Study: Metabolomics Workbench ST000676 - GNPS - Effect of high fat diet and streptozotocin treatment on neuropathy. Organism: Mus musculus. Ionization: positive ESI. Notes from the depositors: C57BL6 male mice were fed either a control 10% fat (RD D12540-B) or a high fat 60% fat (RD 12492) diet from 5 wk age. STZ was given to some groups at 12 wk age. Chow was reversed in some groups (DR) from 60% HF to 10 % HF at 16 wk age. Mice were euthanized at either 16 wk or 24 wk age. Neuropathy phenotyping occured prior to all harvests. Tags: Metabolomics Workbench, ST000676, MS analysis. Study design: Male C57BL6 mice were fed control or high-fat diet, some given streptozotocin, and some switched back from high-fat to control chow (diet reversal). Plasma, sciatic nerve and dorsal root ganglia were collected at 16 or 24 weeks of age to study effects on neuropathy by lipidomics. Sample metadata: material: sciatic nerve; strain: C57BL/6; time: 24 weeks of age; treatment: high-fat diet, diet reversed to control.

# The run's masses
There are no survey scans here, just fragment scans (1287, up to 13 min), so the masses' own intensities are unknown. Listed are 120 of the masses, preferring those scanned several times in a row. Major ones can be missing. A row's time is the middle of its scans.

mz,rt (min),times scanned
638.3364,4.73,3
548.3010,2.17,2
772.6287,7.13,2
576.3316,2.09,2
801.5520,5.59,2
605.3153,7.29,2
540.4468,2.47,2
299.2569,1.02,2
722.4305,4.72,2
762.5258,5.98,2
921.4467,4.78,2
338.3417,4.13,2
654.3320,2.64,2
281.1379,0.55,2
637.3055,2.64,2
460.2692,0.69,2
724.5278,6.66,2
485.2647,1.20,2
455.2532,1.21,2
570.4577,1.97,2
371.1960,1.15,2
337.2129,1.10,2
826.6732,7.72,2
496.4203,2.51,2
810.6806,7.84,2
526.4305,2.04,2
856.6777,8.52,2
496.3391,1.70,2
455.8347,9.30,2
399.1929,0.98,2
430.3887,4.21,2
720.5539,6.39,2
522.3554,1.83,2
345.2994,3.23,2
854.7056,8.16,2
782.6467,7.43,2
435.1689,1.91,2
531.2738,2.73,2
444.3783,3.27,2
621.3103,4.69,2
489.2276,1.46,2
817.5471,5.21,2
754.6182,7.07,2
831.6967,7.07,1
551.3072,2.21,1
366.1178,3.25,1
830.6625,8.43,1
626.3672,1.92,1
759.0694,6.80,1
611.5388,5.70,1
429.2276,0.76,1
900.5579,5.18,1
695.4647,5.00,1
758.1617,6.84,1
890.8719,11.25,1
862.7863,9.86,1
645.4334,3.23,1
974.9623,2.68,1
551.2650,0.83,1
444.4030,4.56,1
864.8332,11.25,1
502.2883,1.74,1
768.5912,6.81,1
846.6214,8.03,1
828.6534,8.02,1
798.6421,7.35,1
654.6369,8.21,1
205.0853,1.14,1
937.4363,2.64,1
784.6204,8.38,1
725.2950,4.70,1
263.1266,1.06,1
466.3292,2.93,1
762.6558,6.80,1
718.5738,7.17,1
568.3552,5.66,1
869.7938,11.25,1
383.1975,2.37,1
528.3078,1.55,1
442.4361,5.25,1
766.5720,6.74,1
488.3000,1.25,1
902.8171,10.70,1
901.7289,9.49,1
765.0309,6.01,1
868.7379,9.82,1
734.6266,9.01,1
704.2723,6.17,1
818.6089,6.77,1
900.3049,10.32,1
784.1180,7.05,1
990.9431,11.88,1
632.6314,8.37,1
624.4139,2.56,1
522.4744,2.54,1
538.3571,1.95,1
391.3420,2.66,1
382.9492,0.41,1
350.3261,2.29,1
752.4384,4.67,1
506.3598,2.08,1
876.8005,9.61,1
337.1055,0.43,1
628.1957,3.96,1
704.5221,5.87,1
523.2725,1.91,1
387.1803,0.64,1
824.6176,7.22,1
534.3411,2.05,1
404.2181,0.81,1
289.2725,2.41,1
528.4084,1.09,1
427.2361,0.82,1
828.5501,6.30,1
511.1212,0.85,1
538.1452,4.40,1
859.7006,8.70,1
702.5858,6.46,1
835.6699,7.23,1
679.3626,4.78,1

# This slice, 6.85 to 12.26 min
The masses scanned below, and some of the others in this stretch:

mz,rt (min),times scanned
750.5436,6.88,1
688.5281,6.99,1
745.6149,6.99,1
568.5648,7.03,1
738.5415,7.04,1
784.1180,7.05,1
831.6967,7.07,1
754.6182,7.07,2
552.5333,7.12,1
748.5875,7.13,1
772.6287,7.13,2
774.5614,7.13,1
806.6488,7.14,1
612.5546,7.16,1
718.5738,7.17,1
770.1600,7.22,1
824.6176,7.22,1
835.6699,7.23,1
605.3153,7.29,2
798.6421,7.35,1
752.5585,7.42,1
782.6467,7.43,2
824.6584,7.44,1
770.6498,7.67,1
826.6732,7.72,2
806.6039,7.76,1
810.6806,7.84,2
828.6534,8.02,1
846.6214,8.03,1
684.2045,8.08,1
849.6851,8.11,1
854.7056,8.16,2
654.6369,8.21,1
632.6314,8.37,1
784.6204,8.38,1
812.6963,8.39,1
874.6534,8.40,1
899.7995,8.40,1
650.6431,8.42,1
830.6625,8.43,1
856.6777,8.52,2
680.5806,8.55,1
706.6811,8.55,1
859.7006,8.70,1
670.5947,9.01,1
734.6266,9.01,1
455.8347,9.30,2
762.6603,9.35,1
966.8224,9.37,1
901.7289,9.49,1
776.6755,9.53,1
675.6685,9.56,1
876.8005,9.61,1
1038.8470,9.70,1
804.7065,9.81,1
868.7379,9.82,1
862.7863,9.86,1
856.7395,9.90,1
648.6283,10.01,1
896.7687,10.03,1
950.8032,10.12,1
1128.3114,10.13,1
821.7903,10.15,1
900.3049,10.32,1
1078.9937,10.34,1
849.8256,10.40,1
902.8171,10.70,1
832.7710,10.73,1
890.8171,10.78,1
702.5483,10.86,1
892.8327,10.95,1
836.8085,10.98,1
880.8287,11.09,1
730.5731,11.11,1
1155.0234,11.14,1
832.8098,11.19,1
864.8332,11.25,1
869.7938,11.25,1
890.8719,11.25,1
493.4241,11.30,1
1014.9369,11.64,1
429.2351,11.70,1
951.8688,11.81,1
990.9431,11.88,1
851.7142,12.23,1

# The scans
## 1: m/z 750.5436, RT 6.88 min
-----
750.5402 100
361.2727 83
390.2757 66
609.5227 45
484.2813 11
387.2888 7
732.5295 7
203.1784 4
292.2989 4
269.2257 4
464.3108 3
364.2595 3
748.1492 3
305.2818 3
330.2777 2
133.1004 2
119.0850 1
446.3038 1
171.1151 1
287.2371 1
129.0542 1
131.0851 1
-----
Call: C43H77NO7P+; most likely C43H76NO7P as [M+H]+. No structure assigned. Estimated probability 0.99. Class: Glycerophospholipids.
Assigned peaks: m/z 203.1784 C15H23+; m/z 269.2257 C20H29+; m/z 292.2989 C20H38N+; m/z 361.2727 C23H37O3+; m/z 387.2888 C25H39O3+; m/z 464.3108 C23H47NO6P+; m/z 484.2813 C25H43NO6P+; m/z 609.5227 C41H69O3+; m/z 732.5295 C43H75NO6P+ (loss of H2O); m/z 750.5402 C43H77NO7P+ (precursor)

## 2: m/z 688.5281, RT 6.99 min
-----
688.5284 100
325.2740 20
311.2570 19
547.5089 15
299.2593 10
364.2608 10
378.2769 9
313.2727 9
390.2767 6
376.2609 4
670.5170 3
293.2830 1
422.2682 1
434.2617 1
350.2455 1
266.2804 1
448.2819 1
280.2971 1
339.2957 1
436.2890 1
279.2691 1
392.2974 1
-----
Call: C38H75NO7P+; most likely C38H74NO7P as [M+H]+. No structure assigned. Estimated probability 1.00. Class: Glycerophospholipids.
Assigned peaks: m/z 280.2971 C19H38N+; m/z 293.2830 C20H37O+; m/z 299.2593 C21H33N+•; m/z 311.2570 C19H35O3+; m/z 313.2727 C19H37O3+; m/z 325.2740 C20H37O3+; m/z 390.2767 C20H41NO4P+; m/z 448.2819 C22H43NO6P+; m/z 547.5089 C36H67O3+; m/z 670.5170 C38H73NO6P+ (loss of H2O); m/z 688.5284 C38H75NO7P+ (precursor)

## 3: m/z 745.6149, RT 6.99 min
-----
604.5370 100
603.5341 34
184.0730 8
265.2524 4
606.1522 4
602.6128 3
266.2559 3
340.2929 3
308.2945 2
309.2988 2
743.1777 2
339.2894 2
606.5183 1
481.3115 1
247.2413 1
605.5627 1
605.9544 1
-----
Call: Best ion formula, uncertain: C42H86N2O6P+.

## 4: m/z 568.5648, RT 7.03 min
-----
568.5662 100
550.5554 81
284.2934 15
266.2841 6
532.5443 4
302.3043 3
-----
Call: [M+H]+ of Cer 36:0;O2, C36H73NO3; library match, given at the level the spectrum supports.
Assigned peaks: m/z 266.2841 C18H36N+; m/z 284.2934 C18H38NO+; m/z 302.3043 C18H40NO2+; m/z 532.5443 C36H70NO+ (loss of 2 H2O); m/z 550.5554 C36H72NO2+ (loss of H2O); m/z 568.5662 C36H74NO3+ (precursor)

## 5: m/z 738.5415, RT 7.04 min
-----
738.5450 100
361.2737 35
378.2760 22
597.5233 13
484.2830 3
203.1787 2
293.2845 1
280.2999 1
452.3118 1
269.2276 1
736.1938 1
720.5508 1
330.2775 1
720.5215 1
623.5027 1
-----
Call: C42H77NO7P+; most likely C42H76NO7P as [M+H]+. No structure assigned. Estimated probability 0.99. Class: Glycerophospholipids.
Assigned peaks: m/z 203.1787 C15H23+; m/z 293.2845 C20H37O+; m/z 361.2737 C23H37O3+; m/z 484.2830 C25H43NO6P+; m/z 597.5233 C40H69O3+; m/z 738.5450 C42H77NO7P+ (precursor)

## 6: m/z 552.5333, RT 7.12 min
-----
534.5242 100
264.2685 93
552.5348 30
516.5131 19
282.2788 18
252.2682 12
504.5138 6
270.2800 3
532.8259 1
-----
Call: The fragments point to ceramide: Cer 18:1;O2/17:0, C35H69NO3, [M+H]+.
Assigned peaks: m/z 252.2682 C17H34N+; m/z 264.2685 C18H34N+; m/z 282.2788 C18H36NO+; m/z 504.5138 C34H66NO+ (loss of CH4O2); m/z 516.5131 C35H66NO+ (loss of 2 H2O); m/z 534.5242 C35H68NO2+ (loss of H2O); m/z 552.5348 C35H70NO3+ (precursor)

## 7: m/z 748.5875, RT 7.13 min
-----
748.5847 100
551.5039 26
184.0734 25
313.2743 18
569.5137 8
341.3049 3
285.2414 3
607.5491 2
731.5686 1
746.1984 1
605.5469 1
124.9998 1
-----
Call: Lipid: PC 33:0 (C41H82NO8P, [M+H]+). Only the total of carbons and double bonds is known.
Assigned peaks: m/z 184.0734 C5H15NO4P+; m/z 285.2414 C17H33O3+; m/z 313.2743 C19H37O3+; m/z 341.3049 C21H41O3+; m/z 569.5137 C35H69O5+; m/z 748.5847 C41H83NO8P+ (precursor)

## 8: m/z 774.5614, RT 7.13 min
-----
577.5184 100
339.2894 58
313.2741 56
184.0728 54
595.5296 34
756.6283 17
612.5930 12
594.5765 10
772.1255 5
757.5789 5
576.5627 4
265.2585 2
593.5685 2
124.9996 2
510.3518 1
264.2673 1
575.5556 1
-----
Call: C42H81NO9P+; most likely C42H80NO9P as [M+H]+. No structure assigned. Estimated probability 0.70.
Assigned peaks: m/z 184.0728 C5H15NO4P+; m/z 313.2741 C19H37O3+; m/z 339.2894 C21H39O3+; m/z 577.5184 C37H69O4+; m/z 594.5765 C38H76NO3+; m/z 595.5296 C37H71O5+; m/z 612.5930 C38H78NO4+

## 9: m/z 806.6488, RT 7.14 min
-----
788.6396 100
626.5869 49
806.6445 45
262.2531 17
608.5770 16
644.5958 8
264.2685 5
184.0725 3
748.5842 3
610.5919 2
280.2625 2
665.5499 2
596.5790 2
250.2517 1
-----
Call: C48H88NO8+; most likely C48H87NO8 as [M+H]+. No structure assigned. Estimated probability 0.99.
Assigned peaks: m/z 262.2531 C18H32N+; m/z 264.2685 C18H34N+; m/z 608.5770 C42H74NO+; m/z 626.5869 C42H76NO2+; m/z 644.5958 C42H78NO3+; m/z 788.6396 C48H86NO7+ (loss of H2O); m/z 806.6445 C48H88NO8+ (precursor)

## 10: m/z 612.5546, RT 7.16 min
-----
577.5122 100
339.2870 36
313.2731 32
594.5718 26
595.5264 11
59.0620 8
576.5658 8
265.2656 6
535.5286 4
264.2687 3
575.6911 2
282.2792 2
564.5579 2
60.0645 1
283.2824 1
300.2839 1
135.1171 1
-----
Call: [M+NH4]+ of DG 16:0_18:1, C37H70O5 (rule-based lipid annotation). Chain lengths come from the fragments; sn-positions and double-bond positions are open.
Assigned peaks: m/z 313.2731 C19H37O3+; m/z 339.2870 C21H39O3+; m/z 595.5264 C37H71O5+ (loss of NH3)

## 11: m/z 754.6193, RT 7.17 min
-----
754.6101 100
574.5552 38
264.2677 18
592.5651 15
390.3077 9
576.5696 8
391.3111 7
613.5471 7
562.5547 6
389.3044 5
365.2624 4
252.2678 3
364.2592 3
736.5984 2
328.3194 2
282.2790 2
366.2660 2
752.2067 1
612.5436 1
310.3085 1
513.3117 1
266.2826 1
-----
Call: Fragments are those of a hexosylceramide. Mass fits HexCer 18:1;O2/20:1, C44H83NO8, as [M+H]+.
Assigned peaks: m/z 252.2678 C17H34N+; m/z 264.2677 C18H34N+; m/z 282.2790 C18H36NO+; m/z 328.3194 C20H42NO2+; m/z 389.3044 C25H41O3+; m/z 562.5547 C37H72NO2+; m/z 574.5552 C38H72NO2+; m/z 576.5696 C38H74NO2+; m/z 592.5651 C38H74NO3+; m/z 754.6101 C44H84NO8+ (precursor)

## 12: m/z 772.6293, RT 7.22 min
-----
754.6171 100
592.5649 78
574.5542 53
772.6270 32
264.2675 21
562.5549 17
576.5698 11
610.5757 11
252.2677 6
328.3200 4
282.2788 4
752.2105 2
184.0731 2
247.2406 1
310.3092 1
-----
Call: [M+H]+ of HexCer 38:1;O3, C44H85NO9. Estimated probability 0.98.
Assigned peaks: m/z 252.2677 C17H34N+; m/z 264.2675 C18H34N+; m/z 282.2788 C18H36NO+; m/z 328.3200 C20H42NO2+; m/z 562.5549 C37H72NO2+; m/z 574.5542 C38H72NO2+; m/z 576.5698 C38H74NO2+; m/z 592.5649 C38H74NO3+; m/z 610.5757 C38H76NO4+; m/z 754.6171 C44H84NO8+ (loss of H2O); m/z 772.6270 C44H86NO9+ (precursor)

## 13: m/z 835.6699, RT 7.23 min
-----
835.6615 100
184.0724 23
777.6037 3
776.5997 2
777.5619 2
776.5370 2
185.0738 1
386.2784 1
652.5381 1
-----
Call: Best ion formula, uncertain: C49H92N2O6P+. Estimated probability 0.70.
Assigned peaks: m/z 184.0724 C5H15NO4P+; m/z 777.6037 C46H84NO6P+•; m/z 835.6615 C49H92N2O6P+ (precursor)

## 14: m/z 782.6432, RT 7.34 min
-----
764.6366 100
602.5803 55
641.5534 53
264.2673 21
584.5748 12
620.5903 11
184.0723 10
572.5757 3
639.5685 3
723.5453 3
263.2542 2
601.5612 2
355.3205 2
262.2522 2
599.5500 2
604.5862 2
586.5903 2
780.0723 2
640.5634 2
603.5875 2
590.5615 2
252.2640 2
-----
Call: Mass differences fit C6H10O5 to 620.5903, C6H12O6 to 602.5803. No confident formula. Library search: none.

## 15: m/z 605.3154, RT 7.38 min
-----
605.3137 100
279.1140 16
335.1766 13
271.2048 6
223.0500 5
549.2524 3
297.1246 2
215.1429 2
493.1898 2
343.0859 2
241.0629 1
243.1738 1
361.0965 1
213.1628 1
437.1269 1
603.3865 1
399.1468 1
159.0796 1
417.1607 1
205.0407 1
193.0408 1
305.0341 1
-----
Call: C33H50O6P2, [M+H]+: Bis (2,4-di-tert-butylphenyl) pentaerythritol diphosphite or an isomer (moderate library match). CC(C)(C)c1ccc(OP2OCC3(CO2)COP(Oc2ccc(C(C)(C)C)cc2C(C)(C)C)OC3)c(C(C)(C)C)c1.
Assigned peaks: m/z 159.0796 C11H11O+; m/z 213.1628 C16H21+; m/z 215.1429 C15H19O+; m/z 243.1738 C17H23O+; m/z 271.2048 C19H27O+; m/z 335.1766 C19H28O3P+; m/z 605.3137 C33H51O6P2+ (precursor)

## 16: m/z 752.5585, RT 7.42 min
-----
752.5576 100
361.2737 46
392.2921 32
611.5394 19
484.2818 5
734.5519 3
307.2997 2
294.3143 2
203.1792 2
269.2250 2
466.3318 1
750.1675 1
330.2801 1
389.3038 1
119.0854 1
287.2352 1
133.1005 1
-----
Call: [M+H]+ of PE O-38:5, C43H78NO7P. Estimated probability 0.99.
Assigned peaks: m/z 294.3143 C20H40N+; m/z 307.2997 C21H39O+; m/z 361.2737 C23H37O3+; m/z 484.2818 C25H43NO6P+; m/z 611.5394 C41H71O3+; m/z 752.5576 C43H79NO7P+ (precursor)

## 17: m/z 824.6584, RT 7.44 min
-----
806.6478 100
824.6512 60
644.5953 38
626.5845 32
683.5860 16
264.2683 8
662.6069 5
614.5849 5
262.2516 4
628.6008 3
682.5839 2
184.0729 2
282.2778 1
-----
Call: Mass differences fit H2O to 806.6478, C6H12O6 to 644.5953. No confident formula. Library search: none.

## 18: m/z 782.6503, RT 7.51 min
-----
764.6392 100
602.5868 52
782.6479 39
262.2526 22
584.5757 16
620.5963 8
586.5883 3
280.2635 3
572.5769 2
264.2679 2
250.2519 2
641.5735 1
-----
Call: The ion is C46H88NO8+. Estimated probability 1.00.
Assigned peaks: m/z 262.2526 C18H32N+; m/z 584.5757 C40H74NO+; m/z 602.5868 C40H76NO2+; m/z 620.5963 C40H78NO3+; m/z 764.6392 C46H86NO7+ (loss of H2O); m/z 782.6479 C46H88NO8+ (precursor)

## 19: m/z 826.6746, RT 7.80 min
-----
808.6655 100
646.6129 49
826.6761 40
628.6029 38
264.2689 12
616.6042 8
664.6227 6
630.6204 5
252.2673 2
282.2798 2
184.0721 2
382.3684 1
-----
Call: C48H92NO9+; most likely C48H91NO9 as [M+H]+. No structure assigned. Estimated probability 0.99.
Assigned peaks: m/z 264.2689 C18H34N+; m/z 616.6042 C41H78NO2+; m/z 628.6029 C42H78NO2+; m/z 646.6129 C42H80NO3+; m/z 664.6227 C42H82NO4+; m/z 808.6655 C48H90NO8+ (loss of H2O); m/z 826.6761 C48H92NO9+ (precursor)

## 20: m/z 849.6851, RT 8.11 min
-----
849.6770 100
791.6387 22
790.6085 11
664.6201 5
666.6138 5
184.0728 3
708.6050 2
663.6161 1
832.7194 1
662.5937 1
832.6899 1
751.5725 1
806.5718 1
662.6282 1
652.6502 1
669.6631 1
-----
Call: The ion is C48H95N2NaO6P+.

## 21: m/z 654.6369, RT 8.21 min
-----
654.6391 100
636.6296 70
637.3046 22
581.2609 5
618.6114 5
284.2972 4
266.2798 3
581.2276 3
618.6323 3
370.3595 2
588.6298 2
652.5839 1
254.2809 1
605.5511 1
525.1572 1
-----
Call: Tentatively the lipid Cer 41:0;O3 (C41H83NO4, [M+H]+). Estimated probability 0.52.
Assigned peaks: m/z 636.6296 C41H82NO3+ (loss of H2O); m/z 654.6391 C41H84NO4+ (precursor)

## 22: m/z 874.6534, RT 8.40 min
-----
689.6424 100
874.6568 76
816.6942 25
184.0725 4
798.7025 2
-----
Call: The ion is C48H93NO10P+. Estimated probability 1.00.
Assigned peaks: m/z 689.6424 C45H85O4+; m/z 874.6568 C48H93NO10P+ (precursor)

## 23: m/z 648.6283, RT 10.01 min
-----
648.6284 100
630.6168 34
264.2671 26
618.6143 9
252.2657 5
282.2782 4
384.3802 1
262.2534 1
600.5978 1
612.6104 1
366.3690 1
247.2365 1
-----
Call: Cer 18:1;O2/24:1, C42H81NO3, [M+H]+; ceramide by its class-specific fragments. Double-bond positions are not determined.
Assigned peaks: m/z 264.2671 C18H34N+; m/z 282.2782 C18H36NO+; m/z 384.3802 C24H50NO2+; m/z 618.6143 C41H80NO2+ (loss of CH2O); m/z 630.6168 C42H80NO2+ (loss of H2O); m/z 648.6284 C42H82NO3+ (precursor)

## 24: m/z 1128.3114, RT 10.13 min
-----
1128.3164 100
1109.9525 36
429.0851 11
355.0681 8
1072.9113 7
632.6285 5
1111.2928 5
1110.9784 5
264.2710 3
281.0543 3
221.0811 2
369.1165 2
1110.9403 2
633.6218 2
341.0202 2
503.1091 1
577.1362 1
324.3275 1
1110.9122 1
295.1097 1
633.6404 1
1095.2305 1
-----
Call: Reads as siloxane background ion. Estimated probability 0.95.

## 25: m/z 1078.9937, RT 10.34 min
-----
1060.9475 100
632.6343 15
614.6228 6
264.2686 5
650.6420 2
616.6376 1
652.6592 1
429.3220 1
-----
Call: Best ion formula, uncertain: C67H132NO8+. Some main peaks are unassigned, so the spectrum may be mixed.

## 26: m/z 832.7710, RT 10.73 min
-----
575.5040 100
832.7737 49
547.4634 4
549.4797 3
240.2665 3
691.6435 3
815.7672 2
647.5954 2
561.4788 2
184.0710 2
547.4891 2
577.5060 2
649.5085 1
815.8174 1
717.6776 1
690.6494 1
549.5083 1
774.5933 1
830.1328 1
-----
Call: C53H102NO5+; most likely C53H98O5 as [M+NH4]+. No structure assigned. Estimated probability 0.86.
Assigned peaks: m/z 575.5040 C37H67O4+; m/z 832.7737 C53H102NO5+ (precursor)

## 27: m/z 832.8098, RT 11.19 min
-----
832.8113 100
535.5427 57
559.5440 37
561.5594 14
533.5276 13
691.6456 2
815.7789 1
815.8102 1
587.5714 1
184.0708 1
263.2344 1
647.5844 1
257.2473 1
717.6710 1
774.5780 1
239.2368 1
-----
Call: No confident formula. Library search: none. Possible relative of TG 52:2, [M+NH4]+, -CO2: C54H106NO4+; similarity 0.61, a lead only.

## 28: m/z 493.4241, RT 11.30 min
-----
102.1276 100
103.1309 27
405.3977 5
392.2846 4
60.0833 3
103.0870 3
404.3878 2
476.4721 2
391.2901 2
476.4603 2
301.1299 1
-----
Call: Best ion formula, uncertain: C31H57O4+. May be an in-source fragment. Some main peaks are unassigned, so the spectrum may be mixed.

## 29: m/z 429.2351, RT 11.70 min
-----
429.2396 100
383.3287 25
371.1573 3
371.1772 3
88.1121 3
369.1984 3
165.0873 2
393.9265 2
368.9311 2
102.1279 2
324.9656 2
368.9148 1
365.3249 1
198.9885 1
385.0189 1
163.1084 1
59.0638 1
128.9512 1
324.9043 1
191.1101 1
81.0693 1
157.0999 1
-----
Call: Small ions: 102.1279 C6H16N+, 88.1121 C5H14N+. No confident formula. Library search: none.

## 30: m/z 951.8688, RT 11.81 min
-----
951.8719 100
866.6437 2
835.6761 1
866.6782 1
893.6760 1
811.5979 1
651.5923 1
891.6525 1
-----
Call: The ion is C61H116NaO5+. This ion alone may not settle the call.

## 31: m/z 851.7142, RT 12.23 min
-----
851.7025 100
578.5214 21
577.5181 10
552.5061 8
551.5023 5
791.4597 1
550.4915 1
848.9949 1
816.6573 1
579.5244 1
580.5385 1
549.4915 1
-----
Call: Best ion formula, uncertain: C53H96NaO6+.

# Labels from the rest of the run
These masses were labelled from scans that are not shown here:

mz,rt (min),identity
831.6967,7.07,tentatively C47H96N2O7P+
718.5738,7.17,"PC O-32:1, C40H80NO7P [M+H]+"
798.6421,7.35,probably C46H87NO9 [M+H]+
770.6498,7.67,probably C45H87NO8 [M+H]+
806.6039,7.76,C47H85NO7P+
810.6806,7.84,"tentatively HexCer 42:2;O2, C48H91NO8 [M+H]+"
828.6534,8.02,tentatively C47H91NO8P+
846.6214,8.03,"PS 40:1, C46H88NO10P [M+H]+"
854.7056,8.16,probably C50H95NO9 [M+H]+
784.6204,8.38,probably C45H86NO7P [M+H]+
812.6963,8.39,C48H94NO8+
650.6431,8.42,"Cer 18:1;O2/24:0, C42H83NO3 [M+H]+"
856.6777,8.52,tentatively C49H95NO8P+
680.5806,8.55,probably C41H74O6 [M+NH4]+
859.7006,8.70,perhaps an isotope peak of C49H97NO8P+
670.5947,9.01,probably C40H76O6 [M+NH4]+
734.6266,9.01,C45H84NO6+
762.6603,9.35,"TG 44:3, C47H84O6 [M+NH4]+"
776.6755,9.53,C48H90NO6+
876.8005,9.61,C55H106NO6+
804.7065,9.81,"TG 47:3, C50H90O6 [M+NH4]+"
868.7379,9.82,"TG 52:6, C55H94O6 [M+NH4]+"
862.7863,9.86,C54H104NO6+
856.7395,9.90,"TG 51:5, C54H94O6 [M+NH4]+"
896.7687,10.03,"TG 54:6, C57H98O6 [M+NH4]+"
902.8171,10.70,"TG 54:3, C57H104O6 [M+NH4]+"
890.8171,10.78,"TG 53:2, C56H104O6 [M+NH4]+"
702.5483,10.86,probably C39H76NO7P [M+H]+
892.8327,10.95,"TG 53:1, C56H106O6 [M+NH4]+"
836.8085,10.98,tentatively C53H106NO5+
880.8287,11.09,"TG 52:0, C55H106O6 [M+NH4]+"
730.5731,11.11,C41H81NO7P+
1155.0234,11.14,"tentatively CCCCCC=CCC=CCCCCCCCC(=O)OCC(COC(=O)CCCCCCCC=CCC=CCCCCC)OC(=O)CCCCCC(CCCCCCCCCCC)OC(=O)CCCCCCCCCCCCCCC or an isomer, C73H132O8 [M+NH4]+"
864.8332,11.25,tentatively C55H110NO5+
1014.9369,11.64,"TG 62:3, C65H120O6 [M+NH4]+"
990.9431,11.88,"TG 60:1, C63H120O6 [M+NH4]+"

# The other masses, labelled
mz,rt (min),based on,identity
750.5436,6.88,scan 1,probably C43H76NO7P [M+H]+
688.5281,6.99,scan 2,probably C38H74NO7P [M+H]+
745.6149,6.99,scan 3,tentatively C42H86N2O6P+
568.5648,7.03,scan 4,"putatively Cer 36:0;O2, C36H73NO3 [M+H]+"
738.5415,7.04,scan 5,probably C42H76NO7P [M+H]+
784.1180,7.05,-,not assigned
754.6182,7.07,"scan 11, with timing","HexCer 18:1;O2/20:1, C44H83NO8 [M+H]+, though it may just be [M+H-H2O]+ of the molecule that gives 772.6287 (HexCer 38:1;O3)"
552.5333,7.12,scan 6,"Cer 18:1;O2/17:0, C35H69NO3 [M+H]+"
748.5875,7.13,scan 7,"PC 33:0, C41H82NO8P [M+H]+"
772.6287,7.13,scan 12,"HexCer 38:1;O3, C44H85NO9 [M+H]+"
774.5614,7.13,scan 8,probably C42H80NO9P [M+H]+
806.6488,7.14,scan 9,probably C48H87NO8 [M+H]+
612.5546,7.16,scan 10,"DG 16:0_18:1, C37H70O5 [M+NH4]+"
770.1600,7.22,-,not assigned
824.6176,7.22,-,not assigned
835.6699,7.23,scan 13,tentatively C49H92N2O6P+
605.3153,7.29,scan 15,"tentatively Bis (2,4-di-tert-butylphenyl) pentaerythritol diphosphite or an isomer, C33H50O6P2 [M+H]+, usually a lab contaminant"
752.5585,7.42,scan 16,"PE O-38:5, C43H78NO7P [M+H]+"
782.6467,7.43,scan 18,C46H88NO8+
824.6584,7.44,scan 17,not assigned
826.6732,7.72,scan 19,probably C48H91NO9 [M+H]+
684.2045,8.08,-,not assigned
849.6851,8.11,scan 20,probably C48H95N2NaO6P+
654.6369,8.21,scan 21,"tentatively Cer 41:0;O3, C41H83NO4 [M+H]+"
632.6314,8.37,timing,probably [M+H-H2O]+ of the molecule that gives 650.6431 (Cer 18:1;O2/24:0)
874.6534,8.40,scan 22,C48H93NO10P+
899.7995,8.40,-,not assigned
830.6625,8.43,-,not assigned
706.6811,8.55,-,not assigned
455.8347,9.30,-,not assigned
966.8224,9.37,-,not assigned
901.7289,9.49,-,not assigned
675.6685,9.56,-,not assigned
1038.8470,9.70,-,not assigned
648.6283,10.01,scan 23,"Cer 18:1;O2/24:1, C42H81NO3 [M+H]+"
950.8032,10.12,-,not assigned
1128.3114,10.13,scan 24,probably a siloxane background ion
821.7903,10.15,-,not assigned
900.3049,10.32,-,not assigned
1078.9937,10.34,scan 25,tentatively C67H132NO8+ (the spectrum may be mixed)
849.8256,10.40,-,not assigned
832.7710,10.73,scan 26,probably C53H98O5 [M+NH4]+
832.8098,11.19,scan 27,not assigned
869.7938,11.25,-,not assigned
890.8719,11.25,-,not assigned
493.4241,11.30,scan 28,tentatively C31H57O4+ (the spectrum may be mixed)
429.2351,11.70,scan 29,not assigned
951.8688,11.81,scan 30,probably C61H116NaO5+
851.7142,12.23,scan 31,tentatively C53H96NaO6+

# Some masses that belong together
- At 8.42 min, 2 masses probably come from one molecule, Cer 18:1;O2/24:0 (C42H83NO3): 650.6431 [M+H]+ and 632.6314 [M+H-H2O]+.